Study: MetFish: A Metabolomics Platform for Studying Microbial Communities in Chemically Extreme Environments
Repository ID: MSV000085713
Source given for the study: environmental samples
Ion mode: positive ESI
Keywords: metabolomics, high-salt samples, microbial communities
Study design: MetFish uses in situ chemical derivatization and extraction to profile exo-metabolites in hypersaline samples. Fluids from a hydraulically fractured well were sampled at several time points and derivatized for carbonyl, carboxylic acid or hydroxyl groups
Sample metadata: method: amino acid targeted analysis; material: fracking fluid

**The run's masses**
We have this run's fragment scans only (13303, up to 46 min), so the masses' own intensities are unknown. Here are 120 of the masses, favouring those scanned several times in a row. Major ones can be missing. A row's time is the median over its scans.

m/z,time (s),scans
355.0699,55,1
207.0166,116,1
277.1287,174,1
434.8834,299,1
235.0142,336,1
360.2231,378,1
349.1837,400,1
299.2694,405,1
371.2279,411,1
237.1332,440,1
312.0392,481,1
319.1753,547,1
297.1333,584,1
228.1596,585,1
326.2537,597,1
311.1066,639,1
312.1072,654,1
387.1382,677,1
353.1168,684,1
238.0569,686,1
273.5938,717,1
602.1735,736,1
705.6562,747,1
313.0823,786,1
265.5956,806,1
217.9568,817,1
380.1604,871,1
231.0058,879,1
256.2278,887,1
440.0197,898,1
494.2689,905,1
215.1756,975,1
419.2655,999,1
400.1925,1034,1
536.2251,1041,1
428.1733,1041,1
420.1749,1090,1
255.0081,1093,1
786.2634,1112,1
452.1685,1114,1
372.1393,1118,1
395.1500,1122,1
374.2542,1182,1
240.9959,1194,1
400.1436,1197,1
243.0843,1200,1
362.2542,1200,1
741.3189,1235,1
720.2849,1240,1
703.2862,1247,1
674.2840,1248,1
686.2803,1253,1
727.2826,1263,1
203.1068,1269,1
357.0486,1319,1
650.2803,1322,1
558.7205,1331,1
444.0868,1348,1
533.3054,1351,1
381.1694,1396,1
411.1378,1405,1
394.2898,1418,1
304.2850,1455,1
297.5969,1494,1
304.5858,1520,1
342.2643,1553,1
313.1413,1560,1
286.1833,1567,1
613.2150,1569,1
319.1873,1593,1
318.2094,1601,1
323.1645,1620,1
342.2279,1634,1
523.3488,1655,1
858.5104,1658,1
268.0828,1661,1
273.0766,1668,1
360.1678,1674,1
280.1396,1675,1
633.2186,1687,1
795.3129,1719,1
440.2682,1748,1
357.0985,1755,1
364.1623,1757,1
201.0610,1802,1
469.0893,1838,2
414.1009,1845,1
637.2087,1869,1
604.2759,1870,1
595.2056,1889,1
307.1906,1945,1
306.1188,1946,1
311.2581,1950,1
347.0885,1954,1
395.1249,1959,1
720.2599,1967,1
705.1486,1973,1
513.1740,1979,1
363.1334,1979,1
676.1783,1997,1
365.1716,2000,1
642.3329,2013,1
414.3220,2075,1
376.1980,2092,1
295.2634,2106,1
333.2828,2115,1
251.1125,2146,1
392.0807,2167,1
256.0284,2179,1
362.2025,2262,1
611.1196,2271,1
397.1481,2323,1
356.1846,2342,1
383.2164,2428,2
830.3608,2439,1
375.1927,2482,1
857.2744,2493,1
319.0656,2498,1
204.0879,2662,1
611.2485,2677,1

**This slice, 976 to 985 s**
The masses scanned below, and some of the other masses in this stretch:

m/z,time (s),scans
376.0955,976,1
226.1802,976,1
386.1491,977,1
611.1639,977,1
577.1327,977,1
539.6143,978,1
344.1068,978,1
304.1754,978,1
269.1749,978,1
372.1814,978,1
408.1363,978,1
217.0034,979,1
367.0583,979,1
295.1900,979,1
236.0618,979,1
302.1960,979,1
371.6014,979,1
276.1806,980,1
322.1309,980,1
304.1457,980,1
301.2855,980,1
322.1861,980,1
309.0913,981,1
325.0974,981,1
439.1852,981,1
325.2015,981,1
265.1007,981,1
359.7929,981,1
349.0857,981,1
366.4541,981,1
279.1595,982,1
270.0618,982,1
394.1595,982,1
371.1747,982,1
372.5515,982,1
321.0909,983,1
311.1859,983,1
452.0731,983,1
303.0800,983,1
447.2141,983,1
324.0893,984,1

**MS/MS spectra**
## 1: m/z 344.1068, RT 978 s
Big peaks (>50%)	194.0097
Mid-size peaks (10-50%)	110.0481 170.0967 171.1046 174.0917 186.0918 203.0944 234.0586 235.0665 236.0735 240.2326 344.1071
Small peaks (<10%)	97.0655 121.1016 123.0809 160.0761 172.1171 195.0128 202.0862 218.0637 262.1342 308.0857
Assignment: C17H18N3O3S+; most likely C17H17N3O3S as [M+H]+. No structure assigned.
Annotated peaks: 344.1071 precursor | 308.0857 C17H14N3OS+ loss of 2 H2O | 262.1342 C17H16N3+ loss of H2O3S | 235.0665 C12H13NO2S+• | 234.0586 C12H12NO2S+ | 218.0637 C12H12NOS+ | 203.0944 C12H13NO2+• | 186.0918 C12H12NO+ | 160.0761 C10H10NO+ | 123.0809 C8H11O+ | 121.1016 C9H13+ | 110.0481 C5H6N2O+• | 97.0655 C6H9O+

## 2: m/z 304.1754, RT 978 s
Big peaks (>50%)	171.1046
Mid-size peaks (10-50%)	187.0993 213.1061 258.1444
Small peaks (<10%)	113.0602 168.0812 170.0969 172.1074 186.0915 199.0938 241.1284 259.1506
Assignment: Tentative composition C14H26NO6+. A better scan would help confirm this.
Annotated peaks: 187.0993 C12H13NO+• | 186.0915 C12H12NO+ | 113.0602 C6H9O2+

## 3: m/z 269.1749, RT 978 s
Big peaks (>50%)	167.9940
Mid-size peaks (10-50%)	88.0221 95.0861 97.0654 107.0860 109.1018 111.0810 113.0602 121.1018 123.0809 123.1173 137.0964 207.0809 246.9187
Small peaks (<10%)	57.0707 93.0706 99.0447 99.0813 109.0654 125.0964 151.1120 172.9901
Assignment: Tentative composition C15H25O4+.
Annotated peaks: 151.1120 C10H15O+ | 137.0964 C9H13O+ | 125.0964 C8H13O+ | 123.1173 C9H15+ | 123.0809 C8H11O+ | 121.1018 C9H13+ | 113.0602 C6H9O2+ | 111.0810 C7H11O+ | 109.1018 C8H13+ | 109.0654 C7H9O+ | 107.0860 C8H11+ | 99.0813 C6H11O+ | 99.0447 C5H7O2+ | 97.0654 C6H9O+ | 95.0861 C7H11+ | 93.0706 C7H9+ | 57.0707 C4H9+

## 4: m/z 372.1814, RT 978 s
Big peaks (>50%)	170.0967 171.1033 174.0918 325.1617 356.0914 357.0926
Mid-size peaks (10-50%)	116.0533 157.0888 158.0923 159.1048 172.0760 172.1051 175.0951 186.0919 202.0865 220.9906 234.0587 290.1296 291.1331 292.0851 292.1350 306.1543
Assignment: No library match. No confident formula.

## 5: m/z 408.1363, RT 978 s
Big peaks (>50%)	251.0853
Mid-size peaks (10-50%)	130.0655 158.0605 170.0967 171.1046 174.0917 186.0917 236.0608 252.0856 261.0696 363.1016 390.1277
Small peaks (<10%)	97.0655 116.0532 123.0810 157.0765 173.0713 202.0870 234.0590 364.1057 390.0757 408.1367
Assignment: C22H22N3O3S+; most likely C22H21N3O3S as [M+H]+. No structure assigned.
Annotated peaks: 408.1367 precursor | 390.1277 C22H20N3O2S+ loss of H2O | 261.0696 C13H13N2O2S+ | 252.0856 C16H14NS+ | 251.0853 C12H15N2O2S+ | 234.0590 C12H12NO2S+ | 202.0870 C12H12NO2+ | 186.0917 C12H12NO+ | 173.0713 C10H9N2O+ | 158.0605 C10H8NO+ | 157.0765 C10H9N2+ | 130.0655 C9H8N+ | 123.0810 C8H11O+ | 116.0532 C5H10NS+ | 97.0655 C6H9O+

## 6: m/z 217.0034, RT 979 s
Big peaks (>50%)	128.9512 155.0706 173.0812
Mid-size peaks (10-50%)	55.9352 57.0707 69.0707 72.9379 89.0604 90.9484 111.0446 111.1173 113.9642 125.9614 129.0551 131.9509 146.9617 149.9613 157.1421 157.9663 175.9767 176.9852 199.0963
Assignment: Reads as inorganic or metal-containing ion.

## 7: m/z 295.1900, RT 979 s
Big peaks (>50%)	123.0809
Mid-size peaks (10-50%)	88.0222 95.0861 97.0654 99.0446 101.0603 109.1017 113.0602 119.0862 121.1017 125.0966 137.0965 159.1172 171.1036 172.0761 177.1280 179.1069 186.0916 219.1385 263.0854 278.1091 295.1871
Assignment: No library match. No confident formula. Low-mass fragments fit 159.1172 C12H15+, 137.0965 C9H13O+, 125.0966 C8H13O+, 123.0809 C8H11O+, 121.1017 C9H13+, 119.0862 C9H11+, 113.0602 C6H9O2+, 109.1017 C8H13+, 101.0603 C5H9O2+, 99.0446 C5H7O2+, 97.0654 C6H9O+, 95.0861 C7H11+.

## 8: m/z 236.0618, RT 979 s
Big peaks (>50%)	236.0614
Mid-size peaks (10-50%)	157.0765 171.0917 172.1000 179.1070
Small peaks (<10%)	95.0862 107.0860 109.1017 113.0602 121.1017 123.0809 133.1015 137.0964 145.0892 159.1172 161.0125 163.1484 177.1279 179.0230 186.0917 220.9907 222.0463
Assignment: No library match. No confident formula. Low-mass fragments fit 157.0765 C10H9N2+.

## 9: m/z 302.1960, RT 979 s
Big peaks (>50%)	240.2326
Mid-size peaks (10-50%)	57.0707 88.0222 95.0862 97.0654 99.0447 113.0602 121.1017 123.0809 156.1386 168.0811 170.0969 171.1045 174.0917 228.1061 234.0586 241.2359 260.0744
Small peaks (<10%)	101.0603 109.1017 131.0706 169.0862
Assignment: Tentative composition C15H28NO5+. A better scan would help confirm this.

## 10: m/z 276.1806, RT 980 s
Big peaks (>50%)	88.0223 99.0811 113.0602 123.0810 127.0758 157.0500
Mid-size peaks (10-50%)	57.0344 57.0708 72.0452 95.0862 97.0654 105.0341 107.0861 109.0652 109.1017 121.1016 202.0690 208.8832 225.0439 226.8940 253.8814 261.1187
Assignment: Tentative composition C13H26NO5+.
Annotated peaks: 127.0758 C7H11O2+ | 123.0810 C8H11O+ | 121.1016 C9H13+ | 113.0602 C6H9O2+ | 109.1017 C8H13+ | 109.0652 C7H9O+ | 107.0861 C8H11+ | 105.0341 C7H5O+ | 99.0811 C6H11O+ | 97.0654 C6H9O+ | 95.0862 C7H11+ | 57.0708 C4H9+ | 57.0344 C3H5O+

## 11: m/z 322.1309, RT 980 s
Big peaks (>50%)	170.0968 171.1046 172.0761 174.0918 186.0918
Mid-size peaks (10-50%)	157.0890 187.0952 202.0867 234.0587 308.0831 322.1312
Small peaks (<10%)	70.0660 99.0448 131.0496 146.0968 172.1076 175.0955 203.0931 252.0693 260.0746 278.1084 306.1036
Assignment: Tentative composition C17H16N5O2+.
Annotated peaks: 322.1312 precursor | 203.0931 C10H11N4O+ | 202.0867 C12H12NO2+ | 186.0918 C12H12NO+ | 172.0761 C11H10NO+ | 157.0890 C11H11N+• | 146.0968 C10H12N+ | 131.0496 C9H7O+ | 99.0448 C5H7O2+ | 70.0660 C4H8N+

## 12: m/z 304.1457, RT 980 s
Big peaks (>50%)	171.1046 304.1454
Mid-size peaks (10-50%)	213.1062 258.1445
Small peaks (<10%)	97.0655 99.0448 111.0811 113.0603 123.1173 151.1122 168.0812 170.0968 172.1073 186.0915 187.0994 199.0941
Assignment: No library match. Ranked ion formulas (unconfirmed): C17H23NO2P+, score 0.13; C19H18N3O+, score 0.08. Low-mass fragments fit 99.0448 C5H7O2+, 97.0655 C6H9O+.

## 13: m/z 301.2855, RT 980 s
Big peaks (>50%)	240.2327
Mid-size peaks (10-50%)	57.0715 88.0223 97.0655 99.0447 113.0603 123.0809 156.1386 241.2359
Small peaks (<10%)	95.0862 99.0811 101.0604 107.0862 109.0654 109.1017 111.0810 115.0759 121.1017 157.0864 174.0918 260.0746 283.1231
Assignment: C17H37N2O2+; most likely C17H36N2O2 as [M+H]+. No structure assigned.
Possible structures (probability): lauramidopropyl dimethylamine oxide, CCCCCCCCCCCC(=O)NCCC[N+](C)(C)[O-] as [M+H]+, p=0.38 | 3-(dodecanoylamino)propyl-hydroxy-dimethylazanium, CCCCCCCCCCCC(=O)NCCC[N+](C)(C)O as [M]+, p=0.04 | none of these, p=0.58
Annotated peaks: 240.2327 C15H30NO+ loss of C2H7NO | 156.1386 C9H18NO+ | 123.0809 C8H11O+ | 121.1017 C9H13+ | 115.0759 C6H11O2+ | 113.0603 C6H9O2+ | 111.0810 C7H11O+ | 109.1017 C8H13+ | 109.0654 C7H9O+ | 107.0862 C8H11+ | 101.0604 C5H9O2+ | 99.0811 C6H11O+ | 99.0447 C5H7O2+ | 97.0655 C6H9O+ | 95.0862 C7H11+

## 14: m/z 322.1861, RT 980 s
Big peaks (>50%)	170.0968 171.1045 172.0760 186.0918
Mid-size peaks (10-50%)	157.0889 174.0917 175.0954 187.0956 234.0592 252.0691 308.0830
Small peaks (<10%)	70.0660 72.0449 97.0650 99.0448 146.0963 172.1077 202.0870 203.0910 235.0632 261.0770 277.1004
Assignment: Ion formula C14H28NO7+; adduct and structure open. A better scan would help confirm this.
Annotated peaks: 172.0760 C11H10NO+ | 157.0889 C11H11N+• | 99.0448 C5H7O2+ | 97.0650 C6H9O+

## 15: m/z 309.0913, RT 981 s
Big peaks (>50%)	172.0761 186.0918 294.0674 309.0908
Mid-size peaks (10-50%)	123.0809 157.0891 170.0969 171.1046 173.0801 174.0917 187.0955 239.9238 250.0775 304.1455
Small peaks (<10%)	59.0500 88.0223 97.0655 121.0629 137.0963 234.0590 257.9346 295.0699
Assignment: [M+H]+ of C14H16N2O4S; best candidate, uncertain: CN(C)c1cccc2c(S(=O)(=O)NCC(=O)O)cccc12. Likely class: Naphthalenes.
Possible structures for C14H16N2O4S [M+H]+ (probability): CN(C)c1cccc2c(S(=O)(=O)NCC(=O)O)cccc12, p=0.54 | none of these, p=0.46
Annotated peaks: 309.0908 precursor | 294.0674 C13H14N2O4S+• | 250.0775 C12H14N2O2S+• | 234.0590 C12H12NO2S+ loss of C2H5NO2 | 186.0918 C12H12NO+ | 172.0761 C11H10NO+ | 157.0891 C11H11N+• | 137.0963 C9H13O+ | 123.0809 C8H11O+ | 97.0655 C6H9O+ | 88.0223 C3H6NS+ | 59.0500 C3H7O+

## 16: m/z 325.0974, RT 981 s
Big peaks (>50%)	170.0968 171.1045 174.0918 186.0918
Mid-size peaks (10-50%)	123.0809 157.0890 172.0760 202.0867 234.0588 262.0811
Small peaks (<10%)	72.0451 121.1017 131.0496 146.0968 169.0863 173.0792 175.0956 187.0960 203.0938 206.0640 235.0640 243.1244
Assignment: Reads as calcium adduct ion (CaC15H20NO3Na+).

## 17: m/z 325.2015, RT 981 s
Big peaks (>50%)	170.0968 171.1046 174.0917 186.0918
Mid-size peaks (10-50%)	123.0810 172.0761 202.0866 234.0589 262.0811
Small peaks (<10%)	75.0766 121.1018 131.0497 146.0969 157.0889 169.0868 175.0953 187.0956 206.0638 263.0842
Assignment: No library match. No confident formula. Low-mass fragments fit 146.0969 C10H12N+, 123.0810 C8H11O+, 121.1018 C9H13+.

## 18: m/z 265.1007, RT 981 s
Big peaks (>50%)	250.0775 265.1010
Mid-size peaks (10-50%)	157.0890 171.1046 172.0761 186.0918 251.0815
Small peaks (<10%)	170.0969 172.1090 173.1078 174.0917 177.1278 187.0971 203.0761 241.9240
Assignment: [M+H]+ of C13H16N2O2S; best candidate, uncertain: 5-(dimethylamino)-N-methylnaphthalene-1-sulfonamide, CNS(=O)(=O)c1cccc2c(N(C)C)cccc12.
Possible structures for C13H16N2O2S [M+H]+ (probability): 5-(dimethylamino)-N-methylnaphthalene-1-sulfonamide, CNS(=O)(=O)c1cccc2c(N(C)C)cccc12, p=0.62 | none of these, p=0.38
Annotated peaks: 265.1010 precursor | 250.0775 C12H14N2O2S+• | 186.0918 C12H12NO+ loss of CH5NOS | 177.1278 C12H17O+ loss of CN2OS | 173.1078 C11H13N2+ loss of C2H4O2S | 172.0761 C11H10NO+ loss of C2H7NOS | 157.0890 C11H11N+•

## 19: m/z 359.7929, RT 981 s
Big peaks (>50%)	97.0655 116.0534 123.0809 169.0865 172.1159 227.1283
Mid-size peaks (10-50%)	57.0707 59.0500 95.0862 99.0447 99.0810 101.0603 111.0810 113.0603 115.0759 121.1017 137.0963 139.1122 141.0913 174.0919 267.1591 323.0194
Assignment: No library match. No confident formula. Low-mass fragments fit 139.1122 C9H15O+, 123.0809 C8H11O+, 121.1017 C9H13+, 115.0759 C6H11O2+, 113.0603 C6H9O2+, 111.0810 C7H11O+, 101.0603 C5H9O2+, 99.0810 C6H11O+, 99.0447 C5H7O2+, 97.0655 C6H9O+, 95.0862 C7H11+, 59.0500 C3H7O+, 57.0707 C4H9+.

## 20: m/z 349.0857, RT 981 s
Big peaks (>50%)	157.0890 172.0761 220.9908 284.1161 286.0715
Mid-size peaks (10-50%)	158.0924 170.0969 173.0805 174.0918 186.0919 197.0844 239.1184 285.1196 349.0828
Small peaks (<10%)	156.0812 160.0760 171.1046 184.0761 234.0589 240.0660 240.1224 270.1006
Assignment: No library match. Ranked ion formulas (unconfirmed): C16H17N2O5S+, score 0.59. If right, neutral C16H16N2O5S, [M+H]+. Assuming C16H17N2O5S+: fragments: 286.0715 C15H12NO5+, 240.0660 C14H10NO3+, 239.1184 C15H15N2O+, 234.0589 C12H12NO2S+, 186.0919 C12H12NO+, 184.0761 C12H10NO+, 172.0761 C11H10NO+, 160.0760 C10H10NO+, 156.0812 C11H10N+.

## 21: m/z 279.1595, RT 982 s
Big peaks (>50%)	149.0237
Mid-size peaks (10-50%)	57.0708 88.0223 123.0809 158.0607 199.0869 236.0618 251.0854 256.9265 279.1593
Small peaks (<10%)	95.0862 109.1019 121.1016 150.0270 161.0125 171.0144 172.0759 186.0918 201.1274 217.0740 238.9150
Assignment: [M+H]+ of C16H22O4; a weak lead is Dibutyl phthalate, CCCCOC(=O)c1ccccc1C(=O)OCCCC or something close to it.
Possible structures for C16H22O4 [M+H]+ (probability): Dibutyl phthalate, CCCCOC(=O)c1ccccc1C(=O)OCCCC, p=0.12 | Diisobutyl phthalate, CC(C)COC(=O)c1ccccc1C(=O)OCC(C)C, p=0.05 | Butyl isobutyl phthalate, CCCCOC(=O)c1ccccc1C(=O)OCC(C)C, p=0.03 | Octyl hydrogen phthalate, CCCCCCCCOC(=O)c1ccccc1C(=O)O, p=0.03 | none of these, p=0.77
Annotated peaks: 279.1593 precursor | 149.0237 C8H5O3+ | 123.0809 C8H11O+ | 121.1016 C9H13+ | 109.1019 C8H13+ | 95.0862 C7H11+ | 57.0708 C4H9+

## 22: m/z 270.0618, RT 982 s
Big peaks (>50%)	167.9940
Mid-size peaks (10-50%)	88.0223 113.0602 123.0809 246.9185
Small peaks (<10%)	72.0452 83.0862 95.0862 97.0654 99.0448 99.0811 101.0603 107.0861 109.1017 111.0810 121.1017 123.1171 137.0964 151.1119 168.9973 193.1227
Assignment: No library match. Ranked ion formulas (unconfirmed): C12H16NO2S2+, score 0.68. If right, neutral C12H15NO2S2, [M+H]+. Assuming C12H16NO2S2+: peaks explained: 167.9940 C7H6NS2+, 151.1119 C10H15O+, 137.0964 C9H13O+, 123.1171 C9H15+, 123.0809 C8H11O+, 121.1017 C9H13+, 113.0602 C6H9O2+, 111.0810 C7H11O+, 109.1017 C8H13+, 107.0861 C8H11+, 101.0603 C5H9O2+, 99.0811 C6H11O+, 99.0448 C5H7O2+, 97.0654 C6H9O+, 95.0862 C7H11+, 88.0223 C3H6NS+, 83.0862 C6H11+, 72.0452 C3H6NO+.

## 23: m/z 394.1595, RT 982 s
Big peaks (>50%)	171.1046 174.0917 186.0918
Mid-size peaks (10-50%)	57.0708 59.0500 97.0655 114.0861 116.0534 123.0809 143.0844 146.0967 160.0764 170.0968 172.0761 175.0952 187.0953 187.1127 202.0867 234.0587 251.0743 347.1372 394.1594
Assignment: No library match. Ranked ion formulas (unconfirmed): C22H24N3O2S+, score 0.23. Low-mass fragments fit 146.0967 C10H12N+, 123.0809 C8H11O+, 97.0655 C6H9O+, 59.0500 C3H7O+, 57.0708 C4H9+.

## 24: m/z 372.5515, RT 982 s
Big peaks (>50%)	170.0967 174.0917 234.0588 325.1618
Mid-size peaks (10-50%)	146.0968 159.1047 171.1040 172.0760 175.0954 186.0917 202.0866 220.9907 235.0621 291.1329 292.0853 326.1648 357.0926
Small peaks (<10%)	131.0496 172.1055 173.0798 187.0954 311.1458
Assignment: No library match. No confident formula. Low-mass fragments fit 146.0968 C10H12N+.

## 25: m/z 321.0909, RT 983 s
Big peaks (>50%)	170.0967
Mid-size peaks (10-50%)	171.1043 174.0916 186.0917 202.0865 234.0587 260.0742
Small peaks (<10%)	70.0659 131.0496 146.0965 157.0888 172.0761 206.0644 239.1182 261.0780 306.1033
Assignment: Reads as calcium adduct ion (CaC9H21N4O4S+).

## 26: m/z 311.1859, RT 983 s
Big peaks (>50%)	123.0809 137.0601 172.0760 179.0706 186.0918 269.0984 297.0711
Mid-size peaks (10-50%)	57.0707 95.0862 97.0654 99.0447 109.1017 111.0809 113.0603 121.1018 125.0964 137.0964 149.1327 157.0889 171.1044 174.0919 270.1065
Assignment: Tentative composition C17H27O5+. This spectrum alone may not be enough to confirm it.
Annotated peaks: 179.0706 C10H11O3+ | 149.1327 C11H17+ | 137.0964 C9H13O+ | 137.0601 C8H9O2+ | 125.0964 C8H13O+ | 123.0809 C8H11O+ | 121.1018 C9H13+ | 113.0603 C6H9O2+ | 111.0809 C7H11O+ | 109.1017 C8H13+ | 99.0447 C5H7O2+ | 97.0654 C6H9O+ | 95.0862 C7H11+ | 57.0707 C4H9+

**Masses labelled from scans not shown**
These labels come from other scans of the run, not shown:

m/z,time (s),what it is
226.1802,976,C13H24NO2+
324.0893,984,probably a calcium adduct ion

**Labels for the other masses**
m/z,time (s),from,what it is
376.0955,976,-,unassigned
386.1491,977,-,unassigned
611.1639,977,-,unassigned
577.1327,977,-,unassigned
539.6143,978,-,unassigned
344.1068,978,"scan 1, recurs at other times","probably C17H17N3O3S [M+H]+ (perhaps background, or a peak's tail)"
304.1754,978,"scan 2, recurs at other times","tentatively C14H26NO6+ (perhaps background, or a peak's tail)"
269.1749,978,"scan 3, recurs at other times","tentatively C15H25O4+ (perhaps background, or a peak's tail)"
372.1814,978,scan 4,unassigned
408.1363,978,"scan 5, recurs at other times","probably C22H21N3O3S [M+H]+ (perhaps background, or a peak's tail)"
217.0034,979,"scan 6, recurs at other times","probably an inorganic or metal-containing ion (perhaps background, or a peak's tail)"
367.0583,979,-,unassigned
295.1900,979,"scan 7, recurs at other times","unassigned (perhaps background, or a peak's tail)"
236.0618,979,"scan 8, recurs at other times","unassigned (perhaps background, or a peak's tail)"
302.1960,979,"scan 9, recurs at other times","tentatively C15H28NO5+ (perhaps background, or a peak's tail)"
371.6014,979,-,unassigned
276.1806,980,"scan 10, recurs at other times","tentatively C13H26NO5+ (perhaps background, or a peak's tail)"
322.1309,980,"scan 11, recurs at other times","tentatively C17H16N5O2+ (perhaps background, or a peak's tail)"
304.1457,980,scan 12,unassigned
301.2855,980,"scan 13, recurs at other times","probably C17H36N2O2 [M+H]+ (perhaps background, or a peak's tail)"
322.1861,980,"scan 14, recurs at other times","probably C14H28NO7+ (perhaps background, or a peak's tail)"
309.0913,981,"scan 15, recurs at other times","tentatively CN(C)c1cccc2c(S(=O)(=O)NCC(=O)O)cccc12, C14H16N2O4S [M+H]+ (perhaps background, or a peak's tail)"
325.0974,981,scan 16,probably a calcium adduct ion
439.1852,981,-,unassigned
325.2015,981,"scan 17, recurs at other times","unassigned (perhaps background, or a peak's tail)"
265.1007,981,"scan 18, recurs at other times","tentatively 5-(dimethylamino)-N-methylnaphthalene-1-sulfonamide, C13H16N2O2S [M+H]+ (perhaps background, or a peak's tail)"
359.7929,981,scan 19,unassigned
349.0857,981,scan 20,unassigned
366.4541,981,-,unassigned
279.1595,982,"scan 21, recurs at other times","tentatively Dibutyl phthalate or an isomer, C16H22O4 [M+H]+, usually a lab contaminant (perhaps background, or a peak's tail)"
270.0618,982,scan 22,unassigned
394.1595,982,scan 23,unassigned
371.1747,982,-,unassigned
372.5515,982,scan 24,unassigned
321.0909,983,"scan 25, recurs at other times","probably a calcium adduct ion (perhaps background, or a peak's tail)"
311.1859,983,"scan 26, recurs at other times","tentatively C17H27O5+ (perhaps background, or a peak's tail)"
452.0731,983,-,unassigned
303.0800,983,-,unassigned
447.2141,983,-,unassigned